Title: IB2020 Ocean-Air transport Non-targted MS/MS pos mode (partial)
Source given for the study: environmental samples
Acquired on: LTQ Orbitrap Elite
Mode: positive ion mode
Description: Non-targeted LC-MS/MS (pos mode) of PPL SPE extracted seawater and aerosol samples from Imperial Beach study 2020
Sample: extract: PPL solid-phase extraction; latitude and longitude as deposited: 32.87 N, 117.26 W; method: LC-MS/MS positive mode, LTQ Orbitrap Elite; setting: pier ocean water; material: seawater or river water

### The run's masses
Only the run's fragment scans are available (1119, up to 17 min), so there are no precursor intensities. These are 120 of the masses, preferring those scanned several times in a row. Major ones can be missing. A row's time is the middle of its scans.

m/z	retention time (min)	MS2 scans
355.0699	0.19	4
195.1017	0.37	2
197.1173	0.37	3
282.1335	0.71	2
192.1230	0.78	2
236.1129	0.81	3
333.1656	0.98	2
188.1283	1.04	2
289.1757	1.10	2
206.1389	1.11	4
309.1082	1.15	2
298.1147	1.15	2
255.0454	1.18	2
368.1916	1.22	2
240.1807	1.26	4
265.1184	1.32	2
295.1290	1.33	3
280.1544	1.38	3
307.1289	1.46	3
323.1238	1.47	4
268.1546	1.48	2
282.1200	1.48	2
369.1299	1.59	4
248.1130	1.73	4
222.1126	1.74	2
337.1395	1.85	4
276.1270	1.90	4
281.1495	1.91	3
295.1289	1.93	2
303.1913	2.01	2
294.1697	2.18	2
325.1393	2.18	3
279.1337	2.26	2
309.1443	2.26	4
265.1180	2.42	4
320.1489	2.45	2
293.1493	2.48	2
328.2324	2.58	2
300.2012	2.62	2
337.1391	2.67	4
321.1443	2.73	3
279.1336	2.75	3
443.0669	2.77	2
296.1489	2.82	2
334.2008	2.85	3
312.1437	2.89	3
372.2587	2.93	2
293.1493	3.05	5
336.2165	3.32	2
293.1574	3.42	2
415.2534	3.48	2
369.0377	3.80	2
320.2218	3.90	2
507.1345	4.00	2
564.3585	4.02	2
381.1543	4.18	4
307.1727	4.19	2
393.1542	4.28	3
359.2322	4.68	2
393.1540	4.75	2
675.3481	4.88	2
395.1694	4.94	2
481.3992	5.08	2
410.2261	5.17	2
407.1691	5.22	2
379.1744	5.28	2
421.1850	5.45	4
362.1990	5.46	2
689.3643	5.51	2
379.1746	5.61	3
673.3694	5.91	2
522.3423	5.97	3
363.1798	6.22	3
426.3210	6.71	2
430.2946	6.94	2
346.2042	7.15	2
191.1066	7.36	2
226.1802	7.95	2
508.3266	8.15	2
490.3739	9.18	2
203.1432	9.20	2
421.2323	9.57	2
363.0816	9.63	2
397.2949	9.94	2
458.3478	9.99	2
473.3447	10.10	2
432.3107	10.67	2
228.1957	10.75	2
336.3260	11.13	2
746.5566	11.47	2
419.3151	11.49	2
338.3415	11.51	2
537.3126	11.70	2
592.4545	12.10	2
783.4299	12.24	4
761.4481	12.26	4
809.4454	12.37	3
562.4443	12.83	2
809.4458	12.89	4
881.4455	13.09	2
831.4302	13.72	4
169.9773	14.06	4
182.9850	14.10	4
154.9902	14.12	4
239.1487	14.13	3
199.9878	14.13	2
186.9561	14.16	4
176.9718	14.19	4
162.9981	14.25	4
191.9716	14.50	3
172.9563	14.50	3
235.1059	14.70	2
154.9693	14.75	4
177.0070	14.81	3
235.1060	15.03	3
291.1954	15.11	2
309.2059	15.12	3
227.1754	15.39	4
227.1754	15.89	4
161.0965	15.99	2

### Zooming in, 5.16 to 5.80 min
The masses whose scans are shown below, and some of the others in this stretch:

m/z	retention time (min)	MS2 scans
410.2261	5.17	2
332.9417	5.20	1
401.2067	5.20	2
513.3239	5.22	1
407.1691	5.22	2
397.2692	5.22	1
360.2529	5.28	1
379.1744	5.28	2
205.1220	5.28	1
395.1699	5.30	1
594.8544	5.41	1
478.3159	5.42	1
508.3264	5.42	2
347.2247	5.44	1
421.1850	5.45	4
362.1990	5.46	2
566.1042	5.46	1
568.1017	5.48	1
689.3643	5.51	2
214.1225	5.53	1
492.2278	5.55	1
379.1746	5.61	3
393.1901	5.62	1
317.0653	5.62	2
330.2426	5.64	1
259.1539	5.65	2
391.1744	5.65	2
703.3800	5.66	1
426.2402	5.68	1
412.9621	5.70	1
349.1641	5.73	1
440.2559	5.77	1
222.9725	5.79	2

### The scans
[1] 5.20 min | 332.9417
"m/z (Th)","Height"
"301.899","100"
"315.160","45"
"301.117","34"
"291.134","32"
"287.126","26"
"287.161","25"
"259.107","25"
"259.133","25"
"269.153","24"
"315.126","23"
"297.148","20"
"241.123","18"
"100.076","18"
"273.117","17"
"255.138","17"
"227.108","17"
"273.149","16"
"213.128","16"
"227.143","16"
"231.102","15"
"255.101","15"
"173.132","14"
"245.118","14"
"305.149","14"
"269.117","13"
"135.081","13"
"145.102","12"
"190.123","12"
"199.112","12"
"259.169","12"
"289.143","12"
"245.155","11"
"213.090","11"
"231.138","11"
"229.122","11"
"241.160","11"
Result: Losses from the precursor: CH5N to 301.899. Fragments with one fitting formula: 100.076 C5H10NO+. No formula scored well. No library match.

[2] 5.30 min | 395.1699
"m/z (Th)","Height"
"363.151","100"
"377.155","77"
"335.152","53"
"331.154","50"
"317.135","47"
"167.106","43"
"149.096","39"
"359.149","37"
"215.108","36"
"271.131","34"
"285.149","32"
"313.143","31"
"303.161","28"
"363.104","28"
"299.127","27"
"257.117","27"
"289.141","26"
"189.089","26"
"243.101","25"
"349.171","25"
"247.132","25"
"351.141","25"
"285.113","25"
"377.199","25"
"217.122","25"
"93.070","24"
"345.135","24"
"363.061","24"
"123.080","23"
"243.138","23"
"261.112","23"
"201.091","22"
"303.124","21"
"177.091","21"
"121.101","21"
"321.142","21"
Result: Fragments with one fitting formula: 149.096 C10H13O+, 123.080 C8H11O+, 93.070 C7H9+. No formula scored well. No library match.

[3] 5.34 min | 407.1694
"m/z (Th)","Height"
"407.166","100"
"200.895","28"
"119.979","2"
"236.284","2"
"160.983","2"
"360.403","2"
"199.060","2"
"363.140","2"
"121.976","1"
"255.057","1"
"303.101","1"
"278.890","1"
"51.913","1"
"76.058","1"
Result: Tentative composition C21H27O8+. A better scan would help confirm this.

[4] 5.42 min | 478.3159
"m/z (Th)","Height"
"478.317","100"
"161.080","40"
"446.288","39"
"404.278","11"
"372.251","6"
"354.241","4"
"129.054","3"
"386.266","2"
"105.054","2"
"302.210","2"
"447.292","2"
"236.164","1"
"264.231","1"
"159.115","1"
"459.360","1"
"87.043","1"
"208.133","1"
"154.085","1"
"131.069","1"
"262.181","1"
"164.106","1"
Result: Losses from the precursor: CH4O to 446.288. Candidate ion formulas, none certain: C27H44NO6+ 0.79. Assuming C27H44NO6+: assigned ions: 446.288 C26H40NO5+, 404.278 C24H38NO4+, 372.251 C23H34NO3+, 302.210 C19H28NO2+, 161.080 C7H13O4+, 129.054 C6H9O3+, 105.054 C4H9O3+. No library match.

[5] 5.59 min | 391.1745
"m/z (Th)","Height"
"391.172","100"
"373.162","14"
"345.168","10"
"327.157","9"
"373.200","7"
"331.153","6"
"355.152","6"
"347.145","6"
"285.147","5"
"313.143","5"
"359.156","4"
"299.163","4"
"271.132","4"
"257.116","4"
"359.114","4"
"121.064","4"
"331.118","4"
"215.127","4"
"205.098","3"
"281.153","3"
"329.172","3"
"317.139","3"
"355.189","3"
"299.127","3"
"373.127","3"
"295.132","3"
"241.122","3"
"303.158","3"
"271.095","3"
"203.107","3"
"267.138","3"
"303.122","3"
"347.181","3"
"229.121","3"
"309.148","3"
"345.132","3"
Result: Likely formula C21H26O7 ([M+H]+, ion C21H27O7+).
Annotated peaks: m/z 121.064 C8H9O+; m/z 203.107 C13H15O2+ (C8H12O5 lost); m/z 215.127 C11H19O4+ (C10H8O3 lost); m/z 229.121 C15H17O2+ (C6H10O5 lost); m/z 241.122 C16H17O2+ (C5H10O5 lost); m/z 257.116 C16H17O3+ (C5H10O4 lost); m/z 267.138 C18H19O2+ (C3H8O5 lost); m/z 271.095 C16H15O4+ (C5H12O3 lost); m/z 271.132 C17H19O3+ (C4H8O4 lost); m/z 281.153 C19H21O2+ (C2H6O5 lost); m/z 285.147 C18H21O3+ (C3H6O4 lost); m/z 295.132 C19H19O3+; m/z 299.127 C18H19O4+ (C3H8O3 lost); m/z 299.163 C19H23O3+ (C2H4O4 lost); m/z 303.122 C17H19O5+ (C4H8O2 lost); m/z 303.158 C18H23O4+ (C3H4O3 lost); m/z 309.148 C20H21O3+; m/z 313.143 C19H21O4+ (C2H6O3 lost); m/z 327.157 C20H23O4+ (CH2O2 + H2O lost); m/z 331.153 C19H23O5+ (C2H4O2 lost); m/z 345.132 C19H21O6+ (C2H6O lost); m/z 345.168 C20H25O5+ (CH2O2 lost); m/z 355.152 C21H23O5+ (2 H2O lost); m/z 373.162 C21H25O6+ (H2O lost); m/z 391.172 C21H27O7+ precursor

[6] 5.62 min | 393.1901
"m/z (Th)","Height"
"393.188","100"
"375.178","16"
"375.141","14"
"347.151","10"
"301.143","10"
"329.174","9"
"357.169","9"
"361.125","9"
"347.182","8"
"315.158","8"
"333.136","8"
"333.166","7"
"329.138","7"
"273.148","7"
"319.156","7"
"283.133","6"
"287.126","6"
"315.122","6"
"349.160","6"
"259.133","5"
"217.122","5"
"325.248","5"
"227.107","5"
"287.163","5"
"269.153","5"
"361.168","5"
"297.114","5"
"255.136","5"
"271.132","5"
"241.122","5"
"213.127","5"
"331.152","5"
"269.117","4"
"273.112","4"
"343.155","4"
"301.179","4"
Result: Likely formula C21H28O7 ([M+H]+, ion C21H29O7+).
Annotated peaks: m/z 213.127 C15H17O+ (C6H12O6 lost); m/z 217.122 C14H17O2+ (C7H12O5 lost); m/z 241.122 C16H17O2+ (C5H12O5 lost); m/z 259.133 C16H19O3+ (C5H10O4 lost); m/z 269.153 C18H21O2+ (C3H8O5 lost); m/z 271.132 C17H19O3+ (C4H10O4 lost); m/z 273.148 C17H21O3+ (C4H8O4 lost); m/z 287.126 C17H19O4+ (C4H10O3 lost); m/z 287.163 C18H23O3+ (C3H6O4 lost); m/z 301.143 C18H21O4+ (C3H8O3 lost); m/z 301.179 C19H25O3+ (C2H4O4 lost); m/z 315.122 C18H19O5+; m/z 315.158 C19H23O4+ (C2H6O3 lost); m/z 329.138 C19H21O5+; m/z 329.174 C20H25O4+ (CH2O2 + H2O lost); m/z 331.152 C19H23O5+ (C2H6O2 lost); m/z 357.169 C21H25O5+ (2 H2O lost); m/z 375.178 C21H27O6+ (H2O lost); m/z 393.188 C21H29O7+ precursor

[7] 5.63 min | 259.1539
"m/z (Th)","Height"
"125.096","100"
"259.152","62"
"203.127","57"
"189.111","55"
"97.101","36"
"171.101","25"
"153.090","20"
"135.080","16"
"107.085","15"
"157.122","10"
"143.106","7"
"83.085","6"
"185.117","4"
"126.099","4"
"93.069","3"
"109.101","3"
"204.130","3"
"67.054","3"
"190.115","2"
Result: Ion formula C13H23O5+; adduct and structure open.
Annotated peaks: m/z 83.085 C6H11+ (C7H12O5 lost); m/z 97.101 C7H13+ (C6H10O5 lost); m/z 107.085 C8H11+ (C5H12O5 lost); m/z 125.096 C8H13O+ (C5H10O4 lost); m/z 135.080 C9H11O+; m/z 143.106 C8H15O2+ (C5H8O3 lost); m/z 153.090 C9H13O2+ (C4H10O3 lost); m/z 157.122 C9H17O2+ (C4H6O3 lost); m/z 171.101 C9H15O3+ (C4H8O2 lost); m/z 185.117 C10H17O3+ (C3H6O2 lost); m/z 189.111 C9H17O4+ (C4H6O lost); m/z 203.127 C10H19O4+ (C3H4O lost); m/z 259.152 C13H23O5+ precursor

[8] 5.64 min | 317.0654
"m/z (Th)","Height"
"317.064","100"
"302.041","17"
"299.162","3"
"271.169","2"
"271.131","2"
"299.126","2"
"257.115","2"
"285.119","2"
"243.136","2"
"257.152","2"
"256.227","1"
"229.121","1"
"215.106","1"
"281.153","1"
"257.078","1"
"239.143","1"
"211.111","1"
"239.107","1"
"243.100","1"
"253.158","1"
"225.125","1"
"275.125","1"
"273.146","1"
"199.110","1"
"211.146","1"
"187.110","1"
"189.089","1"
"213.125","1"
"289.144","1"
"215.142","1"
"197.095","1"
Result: Ion formula C16H13O7+; adduct and structure open.
Annotated peaks: m/z 302.041 C15H10O7+•; m/z 317.064 C16H13O7+ precursor

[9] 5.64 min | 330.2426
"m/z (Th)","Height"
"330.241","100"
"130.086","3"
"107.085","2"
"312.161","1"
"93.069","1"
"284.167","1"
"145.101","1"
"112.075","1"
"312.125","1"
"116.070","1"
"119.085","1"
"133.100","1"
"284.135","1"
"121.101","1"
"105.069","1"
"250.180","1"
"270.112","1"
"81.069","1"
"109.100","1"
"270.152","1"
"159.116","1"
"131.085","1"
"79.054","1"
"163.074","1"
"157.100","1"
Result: Tentative composition C21H32NO2+.
Annotated peaks: m/z 79.054 C6H7+; m/z 81.069 C6H9+; m/z 93.069 C7H9+; m/z 105.069 C8H9+; m/z 107.085 C8H11+; m/z 109.100 C8H13+; m/z 112.075 C6H10NO+; m/z 116.070 C5H10NO2+; m/z 119.085 C9H11+; m/z 121.101 C9H13+; m/z 130.086 C6H12NO2+; m/z 131.085 C10H11+ (C11H21NO2 lost); m/z 133.100 C10H13+ (C11H19NO2 lost); m/z 145.101 C11H13+ (C10H19NO2 lost); m/z 157.100 C12H13+ (C9H19NO2 lost); m/z 159.116 C12H15+ (C9H17NO2 lost); m/z 163.074 C10H11O2+ (C11H21N lost); m/z 250.180 C15H24NO2+ (C6H8 lost); m/z 330.241 C21H32NO2+ precursor

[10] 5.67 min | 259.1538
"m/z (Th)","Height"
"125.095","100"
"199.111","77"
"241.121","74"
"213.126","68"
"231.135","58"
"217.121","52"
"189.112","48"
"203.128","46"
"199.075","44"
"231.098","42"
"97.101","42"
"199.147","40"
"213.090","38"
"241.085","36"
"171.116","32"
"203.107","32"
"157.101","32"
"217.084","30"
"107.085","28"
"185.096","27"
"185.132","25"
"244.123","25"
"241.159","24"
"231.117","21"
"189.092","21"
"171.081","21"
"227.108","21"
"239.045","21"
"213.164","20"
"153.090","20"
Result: Ion formula C13H23O5+; adduct and structure open. A better scan would help confirm this.

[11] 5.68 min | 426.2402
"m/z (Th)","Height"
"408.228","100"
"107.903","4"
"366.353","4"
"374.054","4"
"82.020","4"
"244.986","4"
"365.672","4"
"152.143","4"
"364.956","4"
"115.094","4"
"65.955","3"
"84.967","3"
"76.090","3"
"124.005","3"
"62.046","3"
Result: Likely CC(=CCC1CCCC2(CCCC2C(C)C=CC(O)C=C(Cl)CCO)N1)C(=O)O (C23H36ClNO4, [M+H]+).
Possible structures for C23H36ClNO4 [M+H]+ (probability): CC(=CCC1CCCC2(CCCC2C(C)C=CC(O)C=C(Cl)CCO)N1)C(=O)O: 0.70; not listed: 0.30
Annotated peaks: m/z 408.228 C23H35ClNO3+ (H2O lost)

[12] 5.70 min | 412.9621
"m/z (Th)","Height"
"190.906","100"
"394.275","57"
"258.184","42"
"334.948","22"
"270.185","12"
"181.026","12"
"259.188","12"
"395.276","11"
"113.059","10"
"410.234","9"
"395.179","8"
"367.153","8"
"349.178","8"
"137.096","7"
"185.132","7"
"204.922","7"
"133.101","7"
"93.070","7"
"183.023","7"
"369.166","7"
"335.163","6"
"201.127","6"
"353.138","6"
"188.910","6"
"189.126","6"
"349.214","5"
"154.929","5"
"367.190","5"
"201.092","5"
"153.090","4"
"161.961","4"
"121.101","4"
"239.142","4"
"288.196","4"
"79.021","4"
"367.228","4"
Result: Reads as inorganic or metal-containing ion. A better scan would help confirm this.

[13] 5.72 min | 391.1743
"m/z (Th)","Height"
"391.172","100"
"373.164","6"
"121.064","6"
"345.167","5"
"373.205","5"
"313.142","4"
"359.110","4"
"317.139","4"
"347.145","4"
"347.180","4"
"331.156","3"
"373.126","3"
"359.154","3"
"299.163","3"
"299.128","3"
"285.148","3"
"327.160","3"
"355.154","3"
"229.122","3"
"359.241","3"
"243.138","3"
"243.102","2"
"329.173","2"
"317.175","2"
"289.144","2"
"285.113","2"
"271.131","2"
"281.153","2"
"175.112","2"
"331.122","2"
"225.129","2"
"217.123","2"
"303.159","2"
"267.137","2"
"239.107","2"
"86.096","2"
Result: Losses from the precursor: CH2O2 to 345.167. Fragments with one fitting formula: 121.064 C8H9O+, 86.096 C5H12N+. No formula scored well. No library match.

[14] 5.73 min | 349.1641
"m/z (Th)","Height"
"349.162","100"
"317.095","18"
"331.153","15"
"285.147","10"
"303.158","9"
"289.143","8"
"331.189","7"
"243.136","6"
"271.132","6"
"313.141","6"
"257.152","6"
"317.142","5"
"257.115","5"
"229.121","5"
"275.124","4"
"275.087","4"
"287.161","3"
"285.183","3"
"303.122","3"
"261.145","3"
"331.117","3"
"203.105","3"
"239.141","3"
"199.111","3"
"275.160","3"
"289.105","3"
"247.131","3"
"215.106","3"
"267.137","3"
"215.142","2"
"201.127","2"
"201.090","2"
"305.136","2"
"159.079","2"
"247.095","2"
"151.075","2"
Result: Likely formula C19H24O6 ([M+H]+, ion C19H25O6+).
Annotated peaks: m/z 151.075 C9H11O2+ (C10H14O4 lost); m/z 159.079 C11H11O+ (C8H14O5 lost); m/z 199.111 C14H15O+ (C5H10O5 lost); m/z 201.090 C13H13O2+ (C6H12O4 lost); m/z 201.127 C14H17O+ (C5H8O5 lost); m/z 203.105 C13H15O2+ (C6H10O4 lost); m/z 215.106 C14H15O2+ (C5H10O4 lost); m/z 215.142 C15H19O+ (C4H6O5 lost); m/z 229.121 C15H17O2+ (C4H8O4 lost); m/z 239.141 C17H19O+ (C2H6O5 lost); m/z 247.095 C14H15O4+ (C5H10O2 lost); m/z 257.152 C17H21O2+ (C2H4O4 lost); m/z 267.137 C18H19O2+; m/z 271.132 C17H19O3+ (C2H6O3 lost); m/z 285.147 C18H21O3+ (CH2O2 + H2O lost); m/z 289.105 C16H17O5+ (C3H8O lost); m/z 289.143 C17H21O4+ (C2H4O2 lost); m/z 303.122 C17H19O5+ (C2H6O lost); m/z 303.158 C18H23O4+ (CH2O2 lost); m/z 313.141 C19H21O4+ (2 H2O lost); m/z 331.153 C19H23O5+ (H2O lost); m/z 349.162 C19H25O6+ precursor

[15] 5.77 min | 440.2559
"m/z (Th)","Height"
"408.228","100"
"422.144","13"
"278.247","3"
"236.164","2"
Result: Losses from the precursor: CH4O to 408.228. Candidate ion formulas, none certain: C23H39NO5P+ 0.62. Top candidate: [M+H]+ of C23H38NO5P. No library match.

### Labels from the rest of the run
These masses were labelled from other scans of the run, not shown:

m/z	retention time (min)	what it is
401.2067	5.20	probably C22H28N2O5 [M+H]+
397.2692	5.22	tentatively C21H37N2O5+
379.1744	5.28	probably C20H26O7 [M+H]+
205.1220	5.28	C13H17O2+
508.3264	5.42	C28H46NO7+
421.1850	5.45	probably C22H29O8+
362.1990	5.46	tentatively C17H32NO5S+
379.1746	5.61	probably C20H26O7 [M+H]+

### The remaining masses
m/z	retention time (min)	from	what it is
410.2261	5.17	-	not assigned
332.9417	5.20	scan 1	not assigned
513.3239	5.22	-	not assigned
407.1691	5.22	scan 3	tentatively C21H27O8+
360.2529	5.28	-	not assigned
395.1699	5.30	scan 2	not assigned
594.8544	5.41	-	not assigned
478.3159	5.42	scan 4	not assigned
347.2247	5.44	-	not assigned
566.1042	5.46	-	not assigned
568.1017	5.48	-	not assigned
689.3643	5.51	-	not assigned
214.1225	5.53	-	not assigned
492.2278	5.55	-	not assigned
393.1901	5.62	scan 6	probably C21H28O7 [M+H]+
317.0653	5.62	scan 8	C16H13O7+
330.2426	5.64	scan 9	tentatively C21H32NO2+
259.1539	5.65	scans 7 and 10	C13H23O5+
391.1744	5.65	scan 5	probably C21H26O7 [M+H]+
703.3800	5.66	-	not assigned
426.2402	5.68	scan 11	likely CC(=CCC1CCCC2(CCCC2C(C)C=CC(O)C=C(Cl)CCO)N1)C(=O)O, C23H36ClNO4 [M+H]+
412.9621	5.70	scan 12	probably an inorganic or metal-containing ion
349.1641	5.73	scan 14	probably C19H24O6 [M+H]+
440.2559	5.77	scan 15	not assigned
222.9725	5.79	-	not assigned